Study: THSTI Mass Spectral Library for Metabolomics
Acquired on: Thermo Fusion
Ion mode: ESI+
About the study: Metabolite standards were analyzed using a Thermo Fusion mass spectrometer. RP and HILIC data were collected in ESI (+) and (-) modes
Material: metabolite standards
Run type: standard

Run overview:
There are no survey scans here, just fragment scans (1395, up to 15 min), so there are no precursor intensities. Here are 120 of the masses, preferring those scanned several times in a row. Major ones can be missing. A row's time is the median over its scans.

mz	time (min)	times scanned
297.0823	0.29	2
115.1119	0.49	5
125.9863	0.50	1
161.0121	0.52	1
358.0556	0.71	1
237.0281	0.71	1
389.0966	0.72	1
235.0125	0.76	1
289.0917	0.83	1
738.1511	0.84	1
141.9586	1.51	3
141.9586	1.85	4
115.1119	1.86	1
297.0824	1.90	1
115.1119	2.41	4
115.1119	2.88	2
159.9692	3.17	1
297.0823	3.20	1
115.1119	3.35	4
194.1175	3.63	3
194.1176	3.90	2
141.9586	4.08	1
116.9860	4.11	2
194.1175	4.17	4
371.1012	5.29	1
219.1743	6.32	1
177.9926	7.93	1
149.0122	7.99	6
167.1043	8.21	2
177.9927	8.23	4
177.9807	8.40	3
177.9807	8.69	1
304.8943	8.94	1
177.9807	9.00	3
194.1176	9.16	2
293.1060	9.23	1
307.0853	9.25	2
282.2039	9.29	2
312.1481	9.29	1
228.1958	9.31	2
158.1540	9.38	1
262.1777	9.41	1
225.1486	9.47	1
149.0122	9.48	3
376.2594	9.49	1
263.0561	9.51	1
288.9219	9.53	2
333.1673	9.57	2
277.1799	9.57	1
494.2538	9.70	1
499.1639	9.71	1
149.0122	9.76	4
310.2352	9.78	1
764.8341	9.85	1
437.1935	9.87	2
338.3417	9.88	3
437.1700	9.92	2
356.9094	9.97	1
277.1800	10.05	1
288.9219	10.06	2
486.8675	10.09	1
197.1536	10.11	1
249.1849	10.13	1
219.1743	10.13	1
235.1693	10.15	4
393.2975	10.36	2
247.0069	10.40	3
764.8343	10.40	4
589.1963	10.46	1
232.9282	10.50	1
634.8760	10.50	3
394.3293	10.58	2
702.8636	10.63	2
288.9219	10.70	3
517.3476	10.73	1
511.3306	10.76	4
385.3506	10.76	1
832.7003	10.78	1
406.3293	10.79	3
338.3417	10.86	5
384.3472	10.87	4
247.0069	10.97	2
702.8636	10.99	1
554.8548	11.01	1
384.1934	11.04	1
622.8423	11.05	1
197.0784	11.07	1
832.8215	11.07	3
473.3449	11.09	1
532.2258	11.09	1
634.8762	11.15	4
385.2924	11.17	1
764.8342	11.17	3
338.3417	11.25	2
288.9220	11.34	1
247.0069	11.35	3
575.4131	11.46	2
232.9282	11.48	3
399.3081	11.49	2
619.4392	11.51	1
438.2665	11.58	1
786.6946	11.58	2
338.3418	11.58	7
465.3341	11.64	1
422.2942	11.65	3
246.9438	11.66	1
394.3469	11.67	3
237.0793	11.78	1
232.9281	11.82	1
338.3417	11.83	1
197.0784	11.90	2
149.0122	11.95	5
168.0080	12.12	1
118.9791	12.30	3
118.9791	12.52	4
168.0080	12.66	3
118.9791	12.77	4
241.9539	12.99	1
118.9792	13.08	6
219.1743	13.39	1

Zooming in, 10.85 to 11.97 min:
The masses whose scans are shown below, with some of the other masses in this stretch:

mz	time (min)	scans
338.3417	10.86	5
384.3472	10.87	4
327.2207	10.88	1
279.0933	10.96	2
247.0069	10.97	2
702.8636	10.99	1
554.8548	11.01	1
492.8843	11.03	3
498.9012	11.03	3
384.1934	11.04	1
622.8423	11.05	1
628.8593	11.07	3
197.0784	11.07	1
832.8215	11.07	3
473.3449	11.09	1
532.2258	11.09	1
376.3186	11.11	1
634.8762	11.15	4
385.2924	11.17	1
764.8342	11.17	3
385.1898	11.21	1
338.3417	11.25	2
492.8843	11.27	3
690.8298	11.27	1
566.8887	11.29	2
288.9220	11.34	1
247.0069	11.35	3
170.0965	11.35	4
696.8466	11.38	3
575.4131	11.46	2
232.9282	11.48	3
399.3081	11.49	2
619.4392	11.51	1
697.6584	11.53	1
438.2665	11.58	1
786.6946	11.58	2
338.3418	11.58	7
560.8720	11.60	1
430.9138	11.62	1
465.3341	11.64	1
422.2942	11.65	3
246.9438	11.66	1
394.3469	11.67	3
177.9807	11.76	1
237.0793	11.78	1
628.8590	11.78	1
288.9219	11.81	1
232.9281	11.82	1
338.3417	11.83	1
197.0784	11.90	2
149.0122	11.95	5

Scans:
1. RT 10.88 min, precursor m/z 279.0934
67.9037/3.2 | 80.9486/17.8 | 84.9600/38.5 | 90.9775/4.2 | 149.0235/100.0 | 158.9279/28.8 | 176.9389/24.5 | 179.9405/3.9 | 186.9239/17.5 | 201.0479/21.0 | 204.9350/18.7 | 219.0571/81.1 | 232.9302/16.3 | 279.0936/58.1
The ion is C18H16OP+. Some main peaks are unassigned, so the spectrum may be mixed.

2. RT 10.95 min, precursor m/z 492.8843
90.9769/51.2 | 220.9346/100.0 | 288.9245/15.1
Likely inorganic or metal-containing ion.

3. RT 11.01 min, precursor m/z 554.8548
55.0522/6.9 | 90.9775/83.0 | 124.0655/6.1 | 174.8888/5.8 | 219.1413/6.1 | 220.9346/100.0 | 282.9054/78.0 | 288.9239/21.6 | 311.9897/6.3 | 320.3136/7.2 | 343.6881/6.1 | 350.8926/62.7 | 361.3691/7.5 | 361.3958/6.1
Likely inorganic or metal-containing ion.

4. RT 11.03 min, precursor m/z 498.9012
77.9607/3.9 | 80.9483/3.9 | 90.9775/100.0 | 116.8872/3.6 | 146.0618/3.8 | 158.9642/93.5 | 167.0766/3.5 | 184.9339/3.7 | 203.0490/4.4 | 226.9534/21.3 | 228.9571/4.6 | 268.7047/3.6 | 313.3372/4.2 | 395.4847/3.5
Likely salt cluster ion.

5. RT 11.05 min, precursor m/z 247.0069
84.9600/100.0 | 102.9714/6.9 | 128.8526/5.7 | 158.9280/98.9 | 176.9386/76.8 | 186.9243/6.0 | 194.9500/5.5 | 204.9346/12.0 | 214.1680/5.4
Likely inorganic or metal-containing ion.

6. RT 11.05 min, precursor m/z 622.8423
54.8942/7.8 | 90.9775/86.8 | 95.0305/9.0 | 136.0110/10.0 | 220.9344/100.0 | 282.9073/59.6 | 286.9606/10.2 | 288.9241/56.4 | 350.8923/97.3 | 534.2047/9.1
Likely inorganic or metal-containing ion.

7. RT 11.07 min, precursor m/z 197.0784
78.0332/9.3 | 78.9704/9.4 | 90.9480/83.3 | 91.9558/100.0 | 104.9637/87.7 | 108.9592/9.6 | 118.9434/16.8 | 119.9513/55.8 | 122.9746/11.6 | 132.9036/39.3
Likely inorganic or metal-containing ion.

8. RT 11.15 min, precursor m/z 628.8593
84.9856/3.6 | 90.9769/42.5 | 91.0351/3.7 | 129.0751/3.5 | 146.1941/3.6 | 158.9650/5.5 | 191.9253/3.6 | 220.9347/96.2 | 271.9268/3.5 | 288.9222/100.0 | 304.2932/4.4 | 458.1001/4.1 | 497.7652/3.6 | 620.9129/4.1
Likely inorganic or metal-containing ion.

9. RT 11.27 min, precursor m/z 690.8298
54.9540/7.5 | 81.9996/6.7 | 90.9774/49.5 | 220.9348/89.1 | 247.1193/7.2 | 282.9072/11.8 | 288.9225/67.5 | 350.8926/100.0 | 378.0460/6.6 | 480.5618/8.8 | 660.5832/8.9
Likely inorganic or metal-containing ion.

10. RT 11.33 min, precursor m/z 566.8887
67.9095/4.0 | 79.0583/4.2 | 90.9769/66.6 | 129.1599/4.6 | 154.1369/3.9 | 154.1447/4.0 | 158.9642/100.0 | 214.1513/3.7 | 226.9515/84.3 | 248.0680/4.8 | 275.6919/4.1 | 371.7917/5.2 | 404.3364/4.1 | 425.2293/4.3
Likely salt cluster ion.

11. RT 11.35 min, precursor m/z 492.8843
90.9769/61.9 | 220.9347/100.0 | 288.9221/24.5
Likely inorganic or metal-containing ion.

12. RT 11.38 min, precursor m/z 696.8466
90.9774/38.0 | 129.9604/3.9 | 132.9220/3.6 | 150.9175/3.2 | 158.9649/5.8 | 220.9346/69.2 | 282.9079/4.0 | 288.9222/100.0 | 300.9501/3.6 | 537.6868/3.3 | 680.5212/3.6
Likely inorganic or metal-containing ion.

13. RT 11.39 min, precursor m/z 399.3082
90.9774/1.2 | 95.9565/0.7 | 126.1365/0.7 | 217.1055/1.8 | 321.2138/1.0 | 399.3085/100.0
Best ion formula, uncertain: C21H44NaO5+.

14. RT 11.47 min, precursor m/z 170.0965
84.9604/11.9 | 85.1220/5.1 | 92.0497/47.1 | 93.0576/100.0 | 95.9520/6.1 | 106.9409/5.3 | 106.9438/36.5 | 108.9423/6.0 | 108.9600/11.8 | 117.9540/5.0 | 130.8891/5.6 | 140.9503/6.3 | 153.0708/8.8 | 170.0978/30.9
The ion is C12H12N+. Likely class: Benzene and substituted derivatives. A better scan would help confirm this.
Peak assignments: 92.0497 = C6H6N+ (C6H6 lost); 93.0576 = C6H7N+•; 153.0708 = C12H9+ (NH3 lost); 170.0978 = C12H12N+ (precursor)

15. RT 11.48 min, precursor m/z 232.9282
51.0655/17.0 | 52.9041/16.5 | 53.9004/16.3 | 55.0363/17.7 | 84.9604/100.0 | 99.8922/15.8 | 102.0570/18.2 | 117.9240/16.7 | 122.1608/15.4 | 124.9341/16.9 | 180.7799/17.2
Likely inorganic or metal-containing ion.

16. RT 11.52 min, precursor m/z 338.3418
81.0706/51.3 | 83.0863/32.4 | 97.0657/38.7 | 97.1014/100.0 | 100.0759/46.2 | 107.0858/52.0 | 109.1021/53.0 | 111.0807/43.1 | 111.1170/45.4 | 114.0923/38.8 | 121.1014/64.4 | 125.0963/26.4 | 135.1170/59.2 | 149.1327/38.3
A weak lead: FA 22:1 amide, C22H43NO, [M+H]+.
Peak assignments: 81.0706 = C6H9+; 83.0863 = C6H11+; 97.0657 = C6H9O+; 97.1014 = C7H13+; 100.0759 = C5H10NO+; 107.0858 = C8H11+; 109.1021 = C8H13+; 111.0807 = C7H11O+; 111.1170 = C8H15+; 114.0923 = C6H12NO+; 121.1014 = C9H13+; 125.0963 = C8H13O+; 135.1170 = C10H15+; 149.1327 = C11H17+

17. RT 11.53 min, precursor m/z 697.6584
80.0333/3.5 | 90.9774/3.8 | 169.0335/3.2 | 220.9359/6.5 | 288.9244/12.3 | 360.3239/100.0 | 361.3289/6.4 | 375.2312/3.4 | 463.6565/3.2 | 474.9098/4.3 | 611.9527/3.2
Appears at about the same time as scan 16, and the two masses fit one molecule, C22H43NO, as [M+H]+ there and [2M+Na]+ here. That would make the ion C44H86N2NaO2+.
Peak assignments: 360.3239 = C22H43NNaO+

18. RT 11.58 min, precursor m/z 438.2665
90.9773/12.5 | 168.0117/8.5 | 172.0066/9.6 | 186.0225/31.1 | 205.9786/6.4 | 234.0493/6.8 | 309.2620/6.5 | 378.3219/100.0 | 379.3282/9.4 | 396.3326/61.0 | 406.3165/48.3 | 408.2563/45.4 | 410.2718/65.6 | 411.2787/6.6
Mass differences fit CO to 410.2718, CH2O to 408.2563. Formula: undetermined. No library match.

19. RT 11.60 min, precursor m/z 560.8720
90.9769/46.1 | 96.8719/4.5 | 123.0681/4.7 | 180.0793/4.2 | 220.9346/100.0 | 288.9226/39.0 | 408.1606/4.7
Likely inorganic or metal-containing ion.

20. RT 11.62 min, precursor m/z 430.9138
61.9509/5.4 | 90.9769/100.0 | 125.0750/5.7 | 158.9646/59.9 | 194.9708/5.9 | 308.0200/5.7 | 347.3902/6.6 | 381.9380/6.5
Likely salt cluster ion.

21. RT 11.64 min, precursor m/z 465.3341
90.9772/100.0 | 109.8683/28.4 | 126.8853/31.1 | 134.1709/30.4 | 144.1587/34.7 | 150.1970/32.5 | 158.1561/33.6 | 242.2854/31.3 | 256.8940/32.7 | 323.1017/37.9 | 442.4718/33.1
Best ion formula, uncertain: C24H50O6P+. A better scan would help confirm this. Some main peaks are unassigned, so the spectrum may be mixed.

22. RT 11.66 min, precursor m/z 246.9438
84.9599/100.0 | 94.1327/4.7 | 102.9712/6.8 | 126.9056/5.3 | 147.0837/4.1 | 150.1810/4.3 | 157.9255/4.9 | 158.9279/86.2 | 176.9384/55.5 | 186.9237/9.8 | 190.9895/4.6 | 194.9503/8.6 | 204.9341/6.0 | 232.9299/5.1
Likely inorganic or metal-containing ion.

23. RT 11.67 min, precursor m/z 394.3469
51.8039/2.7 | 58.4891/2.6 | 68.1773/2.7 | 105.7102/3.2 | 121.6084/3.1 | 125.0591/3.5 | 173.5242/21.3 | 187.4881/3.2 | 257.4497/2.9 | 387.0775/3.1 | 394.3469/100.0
Best ion formula, uncertain: C28H44N+. A better scan would help confirm this.

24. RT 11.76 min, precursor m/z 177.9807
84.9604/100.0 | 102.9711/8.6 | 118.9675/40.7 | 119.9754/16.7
Likely inorganic or metal-containing ion.

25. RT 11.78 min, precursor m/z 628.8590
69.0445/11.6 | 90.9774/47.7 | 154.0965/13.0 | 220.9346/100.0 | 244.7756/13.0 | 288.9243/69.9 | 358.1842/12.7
Likely inorganic or metal-containing ion.

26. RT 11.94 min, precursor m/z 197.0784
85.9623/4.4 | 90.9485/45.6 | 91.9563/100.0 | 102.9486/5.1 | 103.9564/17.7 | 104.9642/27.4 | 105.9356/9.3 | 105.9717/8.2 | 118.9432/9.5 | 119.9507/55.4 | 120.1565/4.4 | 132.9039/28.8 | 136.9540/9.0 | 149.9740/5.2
Likely inorganic or metal-containing ion.

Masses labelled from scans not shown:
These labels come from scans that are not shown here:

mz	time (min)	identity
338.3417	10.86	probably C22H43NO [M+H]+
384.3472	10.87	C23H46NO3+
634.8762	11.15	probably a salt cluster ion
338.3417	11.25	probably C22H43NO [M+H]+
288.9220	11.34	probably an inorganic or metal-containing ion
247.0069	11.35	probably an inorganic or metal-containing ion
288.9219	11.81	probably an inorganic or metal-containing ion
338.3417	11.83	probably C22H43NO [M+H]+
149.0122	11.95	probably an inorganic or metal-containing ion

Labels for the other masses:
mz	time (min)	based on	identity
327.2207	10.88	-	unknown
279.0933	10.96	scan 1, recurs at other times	probably C18H16OP+ (the spectrum may be mixed) (perhaps background, or a peak's tail)
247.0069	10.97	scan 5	probably an inorganic or metal-containing ion
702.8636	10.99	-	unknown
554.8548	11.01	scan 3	probably an inorganic or metal-containing ion
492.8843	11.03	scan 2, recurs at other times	probably an inorganic or metal-containing ion (perhaps background, or a peak's tail)
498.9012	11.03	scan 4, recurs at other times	probably a salt cluster ion (perhaps background, or a peak's tail)
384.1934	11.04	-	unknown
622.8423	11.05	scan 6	probably an inorganic or metal-containing ion
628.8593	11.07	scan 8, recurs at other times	probably an inorganic or metal-containing ion (perhaps background, or a peak's tail)
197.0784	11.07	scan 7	probably an inorganic or metal-containing ion
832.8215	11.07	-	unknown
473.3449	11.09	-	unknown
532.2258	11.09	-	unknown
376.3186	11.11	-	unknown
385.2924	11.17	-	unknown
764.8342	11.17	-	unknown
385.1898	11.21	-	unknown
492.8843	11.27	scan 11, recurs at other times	probably an inorganic or metal-containing ion (perhaps background, or a peak's tail)
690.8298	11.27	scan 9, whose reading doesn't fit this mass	unknown
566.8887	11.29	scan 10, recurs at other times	probably a salt cluster ion (perhaps background, or a peak's tail)
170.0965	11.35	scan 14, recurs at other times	probably C12H12N+ (perhaps background, or a peak's tail)
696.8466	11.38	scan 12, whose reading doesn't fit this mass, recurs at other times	unknown (perhaps background, or a peak's tail)
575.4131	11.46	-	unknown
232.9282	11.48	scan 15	probably an inorganic or metal-containing ion
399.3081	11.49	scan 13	tentatively C21H44NaO5+
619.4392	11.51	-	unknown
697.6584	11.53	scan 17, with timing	probably [2M+Na]+ of the molecule that gives 338.3418 (tentatively FA 22:1 amide), usually a lab contaminant
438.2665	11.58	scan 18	unknown
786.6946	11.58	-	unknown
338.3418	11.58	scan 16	tentatively FA 22:1 amide, C22H43NO [M+H]+, usually a lab contaminant
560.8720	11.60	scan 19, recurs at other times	probably an inorganic or metal-containing ion (perhaps background, or a peak's tail)
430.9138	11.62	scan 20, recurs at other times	probably a salt cluster ion (perhaps background, or a peak's tail)
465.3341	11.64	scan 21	tentatively C24H50O6P+ (the spectrum may be mixed)
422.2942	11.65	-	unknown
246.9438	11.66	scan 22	probably an inorganic or metal-containing ion
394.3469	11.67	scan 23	tentatively C28H44N+
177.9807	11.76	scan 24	probably an inorganic or metal-containing ion
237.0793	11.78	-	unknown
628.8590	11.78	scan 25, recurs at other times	probably an inorganic or metal-containing ion (perhaps background, or a peak's tail)
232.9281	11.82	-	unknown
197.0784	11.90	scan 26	probably an inorganic or metal-containing ion

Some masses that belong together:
- At 11.58 min, 2 masses probably come from one molecule, tentatively FA 22:1 amide (C22H43NO), usually a lab contaminant: 338.3418 [M+H]+ and 697.6584 [2M+Na]+.